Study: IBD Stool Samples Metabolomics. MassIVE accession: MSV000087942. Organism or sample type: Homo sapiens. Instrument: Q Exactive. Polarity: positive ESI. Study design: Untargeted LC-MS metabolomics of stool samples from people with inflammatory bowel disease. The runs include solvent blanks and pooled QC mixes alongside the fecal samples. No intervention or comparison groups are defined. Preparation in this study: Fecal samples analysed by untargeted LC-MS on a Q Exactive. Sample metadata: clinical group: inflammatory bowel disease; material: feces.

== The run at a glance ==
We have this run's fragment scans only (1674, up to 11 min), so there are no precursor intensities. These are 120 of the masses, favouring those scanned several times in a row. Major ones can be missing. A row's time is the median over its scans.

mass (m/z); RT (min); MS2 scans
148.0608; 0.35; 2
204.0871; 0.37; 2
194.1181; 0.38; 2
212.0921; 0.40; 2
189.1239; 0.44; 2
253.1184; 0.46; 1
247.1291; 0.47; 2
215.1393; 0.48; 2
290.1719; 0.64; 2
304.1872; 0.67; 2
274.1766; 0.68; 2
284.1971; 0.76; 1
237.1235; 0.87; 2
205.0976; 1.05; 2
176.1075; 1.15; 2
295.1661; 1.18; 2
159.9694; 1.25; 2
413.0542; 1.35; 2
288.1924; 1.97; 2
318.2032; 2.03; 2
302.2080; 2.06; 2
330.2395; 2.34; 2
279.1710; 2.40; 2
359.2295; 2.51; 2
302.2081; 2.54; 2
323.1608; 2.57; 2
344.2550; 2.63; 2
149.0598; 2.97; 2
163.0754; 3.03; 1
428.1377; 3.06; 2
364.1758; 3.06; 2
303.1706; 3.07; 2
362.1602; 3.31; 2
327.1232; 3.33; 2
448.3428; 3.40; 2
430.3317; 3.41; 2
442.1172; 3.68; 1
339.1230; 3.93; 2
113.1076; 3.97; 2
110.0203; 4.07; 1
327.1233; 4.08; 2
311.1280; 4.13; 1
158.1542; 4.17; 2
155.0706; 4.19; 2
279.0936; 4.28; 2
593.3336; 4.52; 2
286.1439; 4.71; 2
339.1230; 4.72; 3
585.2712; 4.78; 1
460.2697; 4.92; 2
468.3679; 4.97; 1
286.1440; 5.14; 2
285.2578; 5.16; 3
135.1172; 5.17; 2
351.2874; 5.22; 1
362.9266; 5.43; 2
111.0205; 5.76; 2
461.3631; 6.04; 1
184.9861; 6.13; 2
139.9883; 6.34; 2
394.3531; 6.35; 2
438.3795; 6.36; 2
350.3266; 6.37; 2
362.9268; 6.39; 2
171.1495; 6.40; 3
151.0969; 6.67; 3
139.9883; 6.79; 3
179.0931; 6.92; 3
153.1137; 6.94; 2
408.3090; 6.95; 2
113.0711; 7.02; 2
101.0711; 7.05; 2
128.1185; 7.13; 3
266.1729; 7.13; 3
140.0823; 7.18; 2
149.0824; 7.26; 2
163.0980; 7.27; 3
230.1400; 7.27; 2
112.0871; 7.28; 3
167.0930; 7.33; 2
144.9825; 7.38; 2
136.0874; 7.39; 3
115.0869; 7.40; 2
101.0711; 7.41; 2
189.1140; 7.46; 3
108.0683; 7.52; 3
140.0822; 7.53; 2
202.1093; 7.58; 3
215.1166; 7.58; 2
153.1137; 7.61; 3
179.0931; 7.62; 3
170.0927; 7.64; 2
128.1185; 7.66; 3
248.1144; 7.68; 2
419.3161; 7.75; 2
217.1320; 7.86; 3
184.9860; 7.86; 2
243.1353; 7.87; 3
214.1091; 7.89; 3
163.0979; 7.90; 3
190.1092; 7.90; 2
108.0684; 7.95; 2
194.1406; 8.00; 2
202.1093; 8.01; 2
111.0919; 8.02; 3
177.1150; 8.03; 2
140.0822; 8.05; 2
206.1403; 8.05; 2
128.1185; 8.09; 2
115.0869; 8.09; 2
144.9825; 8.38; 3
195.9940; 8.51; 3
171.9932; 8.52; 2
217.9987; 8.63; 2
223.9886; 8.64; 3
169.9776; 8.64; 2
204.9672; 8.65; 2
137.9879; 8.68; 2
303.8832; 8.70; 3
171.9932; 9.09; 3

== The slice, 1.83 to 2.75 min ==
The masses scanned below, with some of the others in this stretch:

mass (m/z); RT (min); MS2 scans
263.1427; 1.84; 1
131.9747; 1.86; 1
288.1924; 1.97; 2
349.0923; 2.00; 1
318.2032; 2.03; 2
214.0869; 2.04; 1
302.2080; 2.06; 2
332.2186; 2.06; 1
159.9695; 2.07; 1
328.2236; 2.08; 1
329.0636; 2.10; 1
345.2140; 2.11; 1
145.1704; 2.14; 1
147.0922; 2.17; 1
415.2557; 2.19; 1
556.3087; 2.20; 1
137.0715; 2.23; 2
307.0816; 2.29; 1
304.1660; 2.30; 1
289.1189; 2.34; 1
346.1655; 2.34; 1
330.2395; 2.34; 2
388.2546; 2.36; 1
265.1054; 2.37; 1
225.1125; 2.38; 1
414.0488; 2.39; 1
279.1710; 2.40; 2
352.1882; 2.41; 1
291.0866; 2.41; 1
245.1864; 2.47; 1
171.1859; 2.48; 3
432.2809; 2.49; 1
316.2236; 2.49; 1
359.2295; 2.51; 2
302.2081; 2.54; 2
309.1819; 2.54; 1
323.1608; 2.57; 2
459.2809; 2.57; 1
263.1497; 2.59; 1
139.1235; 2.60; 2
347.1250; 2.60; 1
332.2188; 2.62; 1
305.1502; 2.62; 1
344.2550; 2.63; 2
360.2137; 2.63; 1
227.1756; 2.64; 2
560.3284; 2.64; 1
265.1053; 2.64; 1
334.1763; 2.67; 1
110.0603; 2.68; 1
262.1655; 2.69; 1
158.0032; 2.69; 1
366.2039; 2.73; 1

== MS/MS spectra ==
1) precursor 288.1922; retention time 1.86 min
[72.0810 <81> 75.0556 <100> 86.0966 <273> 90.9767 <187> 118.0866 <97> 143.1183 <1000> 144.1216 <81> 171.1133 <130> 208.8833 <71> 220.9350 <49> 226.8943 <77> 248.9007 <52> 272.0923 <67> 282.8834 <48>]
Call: Ion C13H26N3O4+, likely [M+H]+ of C13H25N3O4; structure open. Estimated probability 0.98.
Peak formulas, by exact mass: 72.0810 C4H10N+; 75.0556 C2H7N2O+; 86.0966 C5H12N+; 118.0866 C5H12NO2+; 143.1183 C7H15N2O+; 171.1133 C8H15N2O2+
Structure candidates for C13H25N3O4 [M+H]+, most likely first: 21% Gly-Ile-Val, CCC(C)C(NC(=O)CN)C(=O)NC(C(=O)O)C(C)C; 10% Gly-Leu-Val, CC(C)CC(NC(=O)CN)C(=O)NC(C(=O)O)C(C)C; 69% not listed

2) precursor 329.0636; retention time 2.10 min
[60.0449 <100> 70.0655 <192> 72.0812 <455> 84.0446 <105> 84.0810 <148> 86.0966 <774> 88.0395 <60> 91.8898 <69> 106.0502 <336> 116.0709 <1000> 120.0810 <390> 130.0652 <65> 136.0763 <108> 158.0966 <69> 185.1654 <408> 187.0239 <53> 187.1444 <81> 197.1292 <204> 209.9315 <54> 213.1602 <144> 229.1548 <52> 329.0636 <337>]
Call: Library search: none. No formula scored well. Small ions: 136.0763 C8H10NO+, 120.0810 C8H10N+, 116.0709 C5H10NO2+, 106.0502 C3H8NO3+, 88.0395 C3H6NO2+, 86.0966 C5H12N+, 84.0810 C5H10N+, 84.0446 C4H6NO+, 72.0812 C4H10N+, 70.0655 C4H8N+, 60.0449 C2H6NO+. Possible markers: 120.0810 (phenylalanine immonium), 86.0966 (leucine or isoleucine immonium), 70.0655 (proline immonium).

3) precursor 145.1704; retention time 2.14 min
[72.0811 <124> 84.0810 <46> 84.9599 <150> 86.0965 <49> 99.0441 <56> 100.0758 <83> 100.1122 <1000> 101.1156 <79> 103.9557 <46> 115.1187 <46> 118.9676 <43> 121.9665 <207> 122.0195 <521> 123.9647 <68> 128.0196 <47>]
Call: Ion C8H21N2+, likely [M+H]+ of C8H20N2; structure open. Estimated probability 0.93. Likely class: Organonitrogen compounds.
Peak formulas, by exact mass: 72.0811 C4H10N+ loss of C4H11N; 86.0965 C5H12N+ loss of C3H9N; 100.1122 C6H14N+ loss of C2H7N

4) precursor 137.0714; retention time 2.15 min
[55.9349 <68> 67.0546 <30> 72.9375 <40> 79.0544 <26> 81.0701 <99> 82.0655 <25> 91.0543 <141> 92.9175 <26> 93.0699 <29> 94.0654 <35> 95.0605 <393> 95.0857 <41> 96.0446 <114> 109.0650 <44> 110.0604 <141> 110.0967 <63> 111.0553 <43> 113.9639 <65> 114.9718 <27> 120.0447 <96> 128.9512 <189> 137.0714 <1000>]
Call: Composition C7H9N2O+; not identified further. Estimated probability 0.91.
Peak formulas, by exact mass: 67.0546 C5H7+ loss of C2H2N2O; 79.0544 C6H7+ loss of CH2N2O; 81.0701 C6H9+ loss of CN2O; 82.0655 C5H8N+ loss of C2HNO; 94.0654 C6H8N+ loss of HNCO; 95.0605 C5H7N2+ loss of C2H2O; 96.0446 C5H6NO+ loss of C2H3N; 110.0604 C6H8NO+ loss of HCN; 111.0553 C5H7N2O+ loss of C2H2; 120.0447 C7H6NO+ loss of NH3; 137.0714 C7H9N2O+ (precursor)

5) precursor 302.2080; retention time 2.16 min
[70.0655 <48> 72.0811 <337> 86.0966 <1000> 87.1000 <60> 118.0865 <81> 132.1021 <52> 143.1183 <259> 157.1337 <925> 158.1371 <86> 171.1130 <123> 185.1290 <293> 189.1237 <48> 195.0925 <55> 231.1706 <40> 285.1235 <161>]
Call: Ion C14H28N3O4+, likely [M+H]+ of C14H27N3O4; structure open. Estimated probability 1.00.
Peak formulas, by exact mass: 70.0655 C4H8N+; 72.0811 C4H10N+; 86.0966 C5H12N+; 118.0865 C5H12NO2+; 132.1021 C6H14NO2+; 143.1183 C7H15N2O+; 157.1337 C8H17N2O+; 171.1130 C8H15N2O2+; 185.1290 C9H17N2O2+; 189.1237 C8H17N2O3+; 231.1706 C11H23N2O3+ loss of C3H5NO

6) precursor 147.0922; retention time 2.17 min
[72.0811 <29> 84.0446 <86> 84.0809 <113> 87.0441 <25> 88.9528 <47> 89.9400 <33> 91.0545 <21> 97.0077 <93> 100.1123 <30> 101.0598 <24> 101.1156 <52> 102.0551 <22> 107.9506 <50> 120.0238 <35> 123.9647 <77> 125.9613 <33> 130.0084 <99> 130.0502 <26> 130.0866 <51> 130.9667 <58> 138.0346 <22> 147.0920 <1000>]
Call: Composition C9H11N2+; not identified further. Possibly formed in the source.

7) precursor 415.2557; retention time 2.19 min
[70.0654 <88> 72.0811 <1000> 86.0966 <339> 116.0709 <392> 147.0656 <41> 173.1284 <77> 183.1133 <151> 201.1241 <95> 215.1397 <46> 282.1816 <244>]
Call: Ion C19H35N4O6+, likely [M+H]+ of C19H34N4O6; structure open. Estimated probability 0.99. Likely class: Polypeptides.
Peak formulas, by exact mass: 70.0654 C4H8N+; 72.0811 C4H10N+; 86.0966 C5H12N+; 116.0709 C5H10NO2+; 147.0656 C6H11O4+; 173.1284 C8H17N2O2+; 183.1133 C9H15N2O2+; 201.1241 C9H17N2O3+; 215.1397 C10H19N2O3+; 282.1816 C14H24N3O3+
Structure candidates for C19H34N4O6 [M+H]+, most likely first: 16% CCC(C)C(N)C(=O)NC(CO)C(=O)NC(C(=O)N1CCCC1C(=O)O)C(C)C (in silico); 84% not listed

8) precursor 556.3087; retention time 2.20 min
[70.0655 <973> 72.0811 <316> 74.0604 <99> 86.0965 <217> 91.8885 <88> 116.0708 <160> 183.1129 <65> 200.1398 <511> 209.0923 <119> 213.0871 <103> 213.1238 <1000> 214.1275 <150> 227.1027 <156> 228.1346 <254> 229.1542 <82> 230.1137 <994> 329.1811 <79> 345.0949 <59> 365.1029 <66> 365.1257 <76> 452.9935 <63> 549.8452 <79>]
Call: Ion C24H42N7O8+, likely [M+H]+ of C24H41N7O8; structure open. Estimated probability 0.96.
Peak formulas, by exact mass: 70.0655 C4H8N+; 72.0811 C4H10N+; 74.0604 C3H8NO+; 86.0965 C5H12N+; 116.0708 C5H10NO2+; 183.1129 C9H15N2O2+; 200.1398 C9H18N3O2+; 209.0923 C10H13N2O3+; 213.0871 C9H13N2O4+; 213.1238 C10H17N2O3+; 227.1027 C10H15N2O4+; 228.1346 C10H18N3O3+; 230.1137 C9H16N3O4+

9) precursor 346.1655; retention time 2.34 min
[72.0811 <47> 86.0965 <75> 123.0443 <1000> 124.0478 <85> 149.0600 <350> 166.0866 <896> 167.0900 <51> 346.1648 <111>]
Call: Composition C19H24NO5+; not identified further. Estimated probability 0.99.
Peak formulas, by exact mass: 72.0811 C4H10N+; 86.0965 C5H12N+; 123.0443 C7H7O2+; 149.0600 C9H9O2+; 166.0866 C9H12NO2+; 346.1648 C19H24NO5+ (precursor)

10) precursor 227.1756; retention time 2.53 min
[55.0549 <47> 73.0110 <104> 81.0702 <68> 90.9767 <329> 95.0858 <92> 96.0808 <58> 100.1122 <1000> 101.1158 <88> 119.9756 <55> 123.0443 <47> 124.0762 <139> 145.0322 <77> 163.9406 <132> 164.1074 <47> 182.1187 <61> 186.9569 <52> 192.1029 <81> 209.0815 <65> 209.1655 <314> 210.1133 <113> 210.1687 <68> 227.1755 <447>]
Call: Composition C12H23N2O2+; not identified further. Estimated probability 0.96.
Peak formulas, by exact mass: 55.0549 C4H7+; 81.0702 C6H9+; 95.0858 C7H11+; 96.0808 C6H10N+; 100.1122 C6H14N+; 123.0443 C7H7O2+; 124.0762 C7H10NO+; 164.1074 C10H14NO+; 182.1187 C10H16NO2+ loss of C2H7N; 209.1655 C12H21N2O+ loss of H2O; 227.1755 C12H23N2O2+ (precursor)

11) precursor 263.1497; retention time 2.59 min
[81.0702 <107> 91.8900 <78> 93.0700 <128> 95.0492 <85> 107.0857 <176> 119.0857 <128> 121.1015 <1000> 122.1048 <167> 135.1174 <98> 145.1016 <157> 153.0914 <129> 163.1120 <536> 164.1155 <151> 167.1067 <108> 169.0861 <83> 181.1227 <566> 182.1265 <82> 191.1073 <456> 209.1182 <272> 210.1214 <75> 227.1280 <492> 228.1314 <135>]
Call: Ion C12H23O6+, likely [M+H]+ of C12H22O6; structure open. Estimated probability 0.97.
Peak formulas, by exact mass: 81.0702 C6H9+; 93.0700 C7H9+; 95.0492 C6H7O+; 107.0857 C8H11+; 119.0857 C9H11+; 121.1015 C9H13+; 135.1174 C10H15+; 145.1016 C11H13+; 153.0914 C9H13O2+; 163.1120 C11H15O+; 167.1067 C10H15O2+; 169.0861 C9H13O3+; 181.1227 C11H17O2+; 191.1073 C12H15O2+; 209.1182 C12H17O3+ loss of 3 H2O; 227.1280 C12H19O4+ loss of 2 H2O

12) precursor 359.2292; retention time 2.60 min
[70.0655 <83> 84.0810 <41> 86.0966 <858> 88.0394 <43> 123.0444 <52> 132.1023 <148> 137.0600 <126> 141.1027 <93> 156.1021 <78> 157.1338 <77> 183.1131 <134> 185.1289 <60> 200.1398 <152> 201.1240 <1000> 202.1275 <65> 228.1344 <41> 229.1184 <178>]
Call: [M+H]+ of C16H30N4O5; a weak lead is Asn-Ile-Leu, CCC(C)C(NC(=O)C(N)CC(N)=O)C(=O)NC(CC(C)C)C(=O)O or something close to it. Estimated probability 0.52.
Peak formulas, by exact mass: 70.0655 C4H8N+; 84.0810 C5H10N+; 86.0966 C5H12N+; 88.0394 C3H6NO2+; 123.0444 C7H7O2+; 132.1023 C6H14NO2+; 137.0600 C8H9O2+; 141.1027 C7H13N2O+; 156.1021 C8H14NO2+; 157.1338 C8H17N2O+; 183.1131 C9H15N2O2+; 185.1289 C9H17N2O2+; 200.1398 C9H18N3O2+; 201.1240 C9H17N2O3+; 228.1344 C10H18N3O3+; 229.1184 C10H17N2O4+

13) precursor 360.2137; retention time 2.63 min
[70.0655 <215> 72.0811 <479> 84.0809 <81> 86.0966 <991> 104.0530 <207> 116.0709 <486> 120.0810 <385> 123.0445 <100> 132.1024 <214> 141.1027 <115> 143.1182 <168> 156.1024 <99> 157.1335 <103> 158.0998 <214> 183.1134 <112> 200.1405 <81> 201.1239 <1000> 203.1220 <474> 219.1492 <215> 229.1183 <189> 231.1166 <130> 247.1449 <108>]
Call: Ion C16H30N3O6+, likely [M+H]+ of C16H29N3O6; structure open. Estimated probability 0.93.
Peak formulas, by exact mass: 70.0655 C4H8N+; 72.0811 C4H10N+; 84.0809 C5H10N+; 86.0966 C5H12N+; 116.0709 C5H10NO2+; 120.0810 C8H10N+; 123.0445 C7H7O2+; 132.1024 C6H14NO2+; 141.1027 C7H13N2O+; 143.1182 C7H15N2O+; 156.1024 C8H14NO2+; 157.1335 C8H17N2O+; 183.1134 C9H15N2O2+; 200.1405 C9H18N3O2+; 201.1239 C9H17N2O3+; 219.1492 C13H19N2O+; 229.1183 C10H17N2O4+; 247.1449 C14H19N2O2+

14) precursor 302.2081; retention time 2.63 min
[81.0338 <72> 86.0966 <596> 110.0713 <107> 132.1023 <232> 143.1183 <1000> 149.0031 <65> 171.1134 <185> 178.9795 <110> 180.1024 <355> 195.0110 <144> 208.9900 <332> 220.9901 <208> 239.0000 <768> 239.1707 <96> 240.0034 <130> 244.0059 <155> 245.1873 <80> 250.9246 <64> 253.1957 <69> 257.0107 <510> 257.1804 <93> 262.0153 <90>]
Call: Ion C14H28N3O4+, likely [M+H]+ of C14H27N3O4; structure open.

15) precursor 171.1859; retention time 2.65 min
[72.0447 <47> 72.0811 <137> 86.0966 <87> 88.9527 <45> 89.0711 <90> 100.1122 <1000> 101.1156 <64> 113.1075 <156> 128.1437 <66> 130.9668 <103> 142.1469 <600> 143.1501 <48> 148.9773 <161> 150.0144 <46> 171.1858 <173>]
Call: Ion C10H23N2+, likely [M+H]+ of C10H22N2; structure open. Estimated probability 0.88.
Peak formulas, by exact mass: 72.0811 C4H10N+ loss of C6H13N; 86.0966 C5H12N+ loss of C5H11N; 100.1122 C6H14N+ loss of C4H9N; 113.1075 C6H13N2+ loss of C4H10; 128.1437 C8H18N+ loss of C2H5N; 171.1858 C10H23N2+ (precursor)
Structure candidates for C10H22N2 [M+H]+, most likely first: 17% N,N,N',N'-tetraethylethene-1,2-diamine, CCN(C=CN(CC)CC)CC; 83% not listed

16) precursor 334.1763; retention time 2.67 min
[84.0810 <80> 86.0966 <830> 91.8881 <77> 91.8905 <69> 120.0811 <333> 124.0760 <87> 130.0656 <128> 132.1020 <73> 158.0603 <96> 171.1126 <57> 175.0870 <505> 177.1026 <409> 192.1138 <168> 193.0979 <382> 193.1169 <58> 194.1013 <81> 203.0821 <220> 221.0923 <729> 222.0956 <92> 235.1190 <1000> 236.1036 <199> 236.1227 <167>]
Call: Ion formula probably C17H24N3O4+. Estimated probability 0.53.
Peak formulas, by exact mass: 84.0810 C5H10N+; 86.0966 C5H12N+; 120.0811 C8H10N+; 124.0760 C7H10NO+; 130.0656 C9H8N+; 132.1020 C6H14NO2+; 158.0603 C10H8NO+; 171.1126 C8H15N2O2+; 175.0870 C10H11N2O+; 177.1026 C10H13N2O+; 192.1138 C10H14N3O+; 193.0979 C10H13N2O2+; 203.0821 C11H11N2O2+; 221.0923 C11H13N2O3+; 236.1036 C11H14N3O3+ loss of C6H10O

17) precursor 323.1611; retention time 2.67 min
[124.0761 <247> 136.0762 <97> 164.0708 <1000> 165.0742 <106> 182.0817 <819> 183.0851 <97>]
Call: Ion formula probably C16H23N2O5+. Estimated probability 0.51.
Peak formulas, by exact mass: 124.0761 C7H10NO+; 136.0762 C8H10NO+; 164.0708 C9H10NO2+; 182.0817 C9H12NO3+

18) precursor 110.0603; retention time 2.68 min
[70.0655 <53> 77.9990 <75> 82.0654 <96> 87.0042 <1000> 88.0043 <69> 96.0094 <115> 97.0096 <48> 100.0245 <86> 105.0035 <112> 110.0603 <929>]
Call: Composition C6H8NO+; not identified further. This scan alone may not settle the call. Much of the strong signal is not assigned to this ion.

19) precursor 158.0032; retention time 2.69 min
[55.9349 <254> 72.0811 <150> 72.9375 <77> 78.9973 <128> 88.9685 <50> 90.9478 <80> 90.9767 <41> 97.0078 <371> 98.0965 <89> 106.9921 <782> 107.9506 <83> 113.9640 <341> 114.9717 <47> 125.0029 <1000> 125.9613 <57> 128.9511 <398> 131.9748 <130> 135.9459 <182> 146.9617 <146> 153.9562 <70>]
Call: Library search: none. No formula scored well.

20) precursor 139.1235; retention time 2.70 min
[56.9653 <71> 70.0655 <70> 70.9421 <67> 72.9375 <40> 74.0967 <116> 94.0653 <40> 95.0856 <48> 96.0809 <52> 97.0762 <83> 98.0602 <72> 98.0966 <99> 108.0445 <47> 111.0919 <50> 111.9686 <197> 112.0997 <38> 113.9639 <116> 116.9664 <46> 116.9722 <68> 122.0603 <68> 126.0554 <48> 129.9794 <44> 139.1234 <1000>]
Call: Ion formula probably C8H15N2+. This spectrum alone may not be enough to confirm it.

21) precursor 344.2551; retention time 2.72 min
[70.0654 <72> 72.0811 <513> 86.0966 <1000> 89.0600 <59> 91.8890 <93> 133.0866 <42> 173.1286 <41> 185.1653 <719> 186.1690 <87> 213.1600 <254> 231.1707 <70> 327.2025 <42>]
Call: Ion C17H34N3O4+, likely [M+H]+ of C17H33N3O4; structure open. Estimated probability 0.97.
Peak formulas, by exact mass: 70.0654 C4H8N+; 72.0811 C4H10N+; 86.0966 C5H12N+; 173.1286 C8H17N2O2+; 185.1653 C10H21N2O+; 213.1600 C11H21N2O2+; 231.1707 C11H23N2O3+
Structure candidates for C17H33N3O4 [M+H]+, most likely first: 6% Val-Ile-Ile, CCC(C)C(NC(=O)C(NC(=O)C(N)C(C)C)C(C)CC)C(=O)O; 4% Val-Ile-Leu, CCC(C)C(NC(=O)C(N)C(C)C)C(=O)NC(CC(C)C)C(=O)O; 3% Val-Leu-Ile, CCC(C)C(NC(=O)C(CC(C)C)NC(=O)C(N)C(C)C)C(=O)O; 87% not listed

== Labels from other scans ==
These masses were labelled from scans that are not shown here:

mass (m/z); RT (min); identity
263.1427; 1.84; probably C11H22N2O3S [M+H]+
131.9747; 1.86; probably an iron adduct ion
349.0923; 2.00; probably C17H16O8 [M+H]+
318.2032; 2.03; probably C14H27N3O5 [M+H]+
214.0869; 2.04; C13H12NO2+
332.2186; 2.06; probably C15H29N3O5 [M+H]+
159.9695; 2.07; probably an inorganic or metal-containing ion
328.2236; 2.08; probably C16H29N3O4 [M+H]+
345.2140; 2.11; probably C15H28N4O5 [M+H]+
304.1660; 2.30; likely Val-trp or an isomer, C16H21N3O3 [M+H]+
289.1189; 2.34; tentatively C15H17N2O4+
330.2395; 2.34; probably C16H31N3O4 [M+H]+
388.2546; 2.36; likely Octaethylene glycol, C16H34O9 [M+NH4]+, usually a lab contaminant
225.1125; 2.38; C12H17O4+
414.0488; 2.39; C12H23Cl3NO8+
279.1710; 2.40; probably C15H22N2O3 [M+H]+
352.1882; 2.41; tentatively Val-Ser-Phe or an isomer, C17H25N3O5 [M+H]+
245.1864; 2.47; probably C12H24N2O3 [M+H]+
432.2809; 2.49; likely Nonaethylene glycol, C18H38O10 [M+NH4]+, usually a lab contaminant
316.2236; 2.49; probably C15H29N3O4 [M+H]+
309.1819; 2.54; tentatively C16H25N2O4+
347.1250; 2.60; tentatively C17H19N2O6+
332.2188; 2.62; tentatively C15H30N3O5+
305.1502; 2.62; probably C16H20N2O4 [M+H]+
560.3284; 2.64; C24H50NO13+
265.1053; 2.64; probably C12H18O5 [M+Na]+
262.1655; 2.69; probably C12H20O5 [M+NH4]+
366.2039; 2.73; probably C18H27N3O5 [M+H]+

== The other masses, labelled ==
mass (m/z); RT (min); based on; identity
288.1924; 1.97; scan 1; probably C13H25N3O4 [M+H]+
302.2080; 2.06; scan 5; probably C14H27N3O4 [M+H]+
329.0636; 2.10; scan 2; unknown
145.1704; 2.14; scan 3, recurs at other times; probably C8H20N2 [M+H]+ (perhaps background, or a peak's tail)
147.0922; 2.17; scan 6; probably C9H11N2+
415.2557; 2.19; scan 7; probably C19H34N4O6 [M+H]+
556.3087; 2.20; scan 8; probably C24H41N7O8 [M+H]+
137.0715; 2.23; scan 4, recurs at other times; C7H9N2O+ (perhaps background, or a peak's tail)
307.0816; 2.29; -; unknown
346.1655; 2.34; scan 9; C19H24NO5+
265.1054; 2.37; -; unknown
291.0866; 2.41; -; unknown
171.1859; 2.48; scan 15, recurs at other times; probably C10H22N2 [M+H]+ (perhaps background, or a peak's tail)
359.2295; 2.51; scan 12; tentatively Asn-Ile-Leu or an isomer, C16H30N4O5 [M+H]+
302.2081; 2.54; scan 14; probably C14H27N3O4 [M+H]+
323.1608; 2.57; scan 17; tentatively C16H23N2O5+
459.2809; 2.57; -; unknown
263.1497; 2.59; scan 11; probably C12H22O6 [M+H]+
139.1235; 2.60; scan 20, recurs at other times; tentatively C8H15N2+ (perhaps background, or a peak's tail)
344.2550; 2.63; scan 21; probably C17H33N3O4 [M+H]+
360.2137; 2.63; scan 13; probably C16H29N3O6 [M+H]+
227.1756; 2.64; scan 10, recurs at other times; C12H23N2O2+ (perhaps background, or a peak's tail)
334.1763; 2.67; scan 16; tentatively C17H24N3O4+
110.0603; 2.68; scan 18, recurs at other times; probably C6H8NO+ (the spectrum may be mixed) (perhaps background, or a peak's tail)
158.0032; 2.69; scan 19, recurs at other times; unknown (perhaps background, or a peak's tail)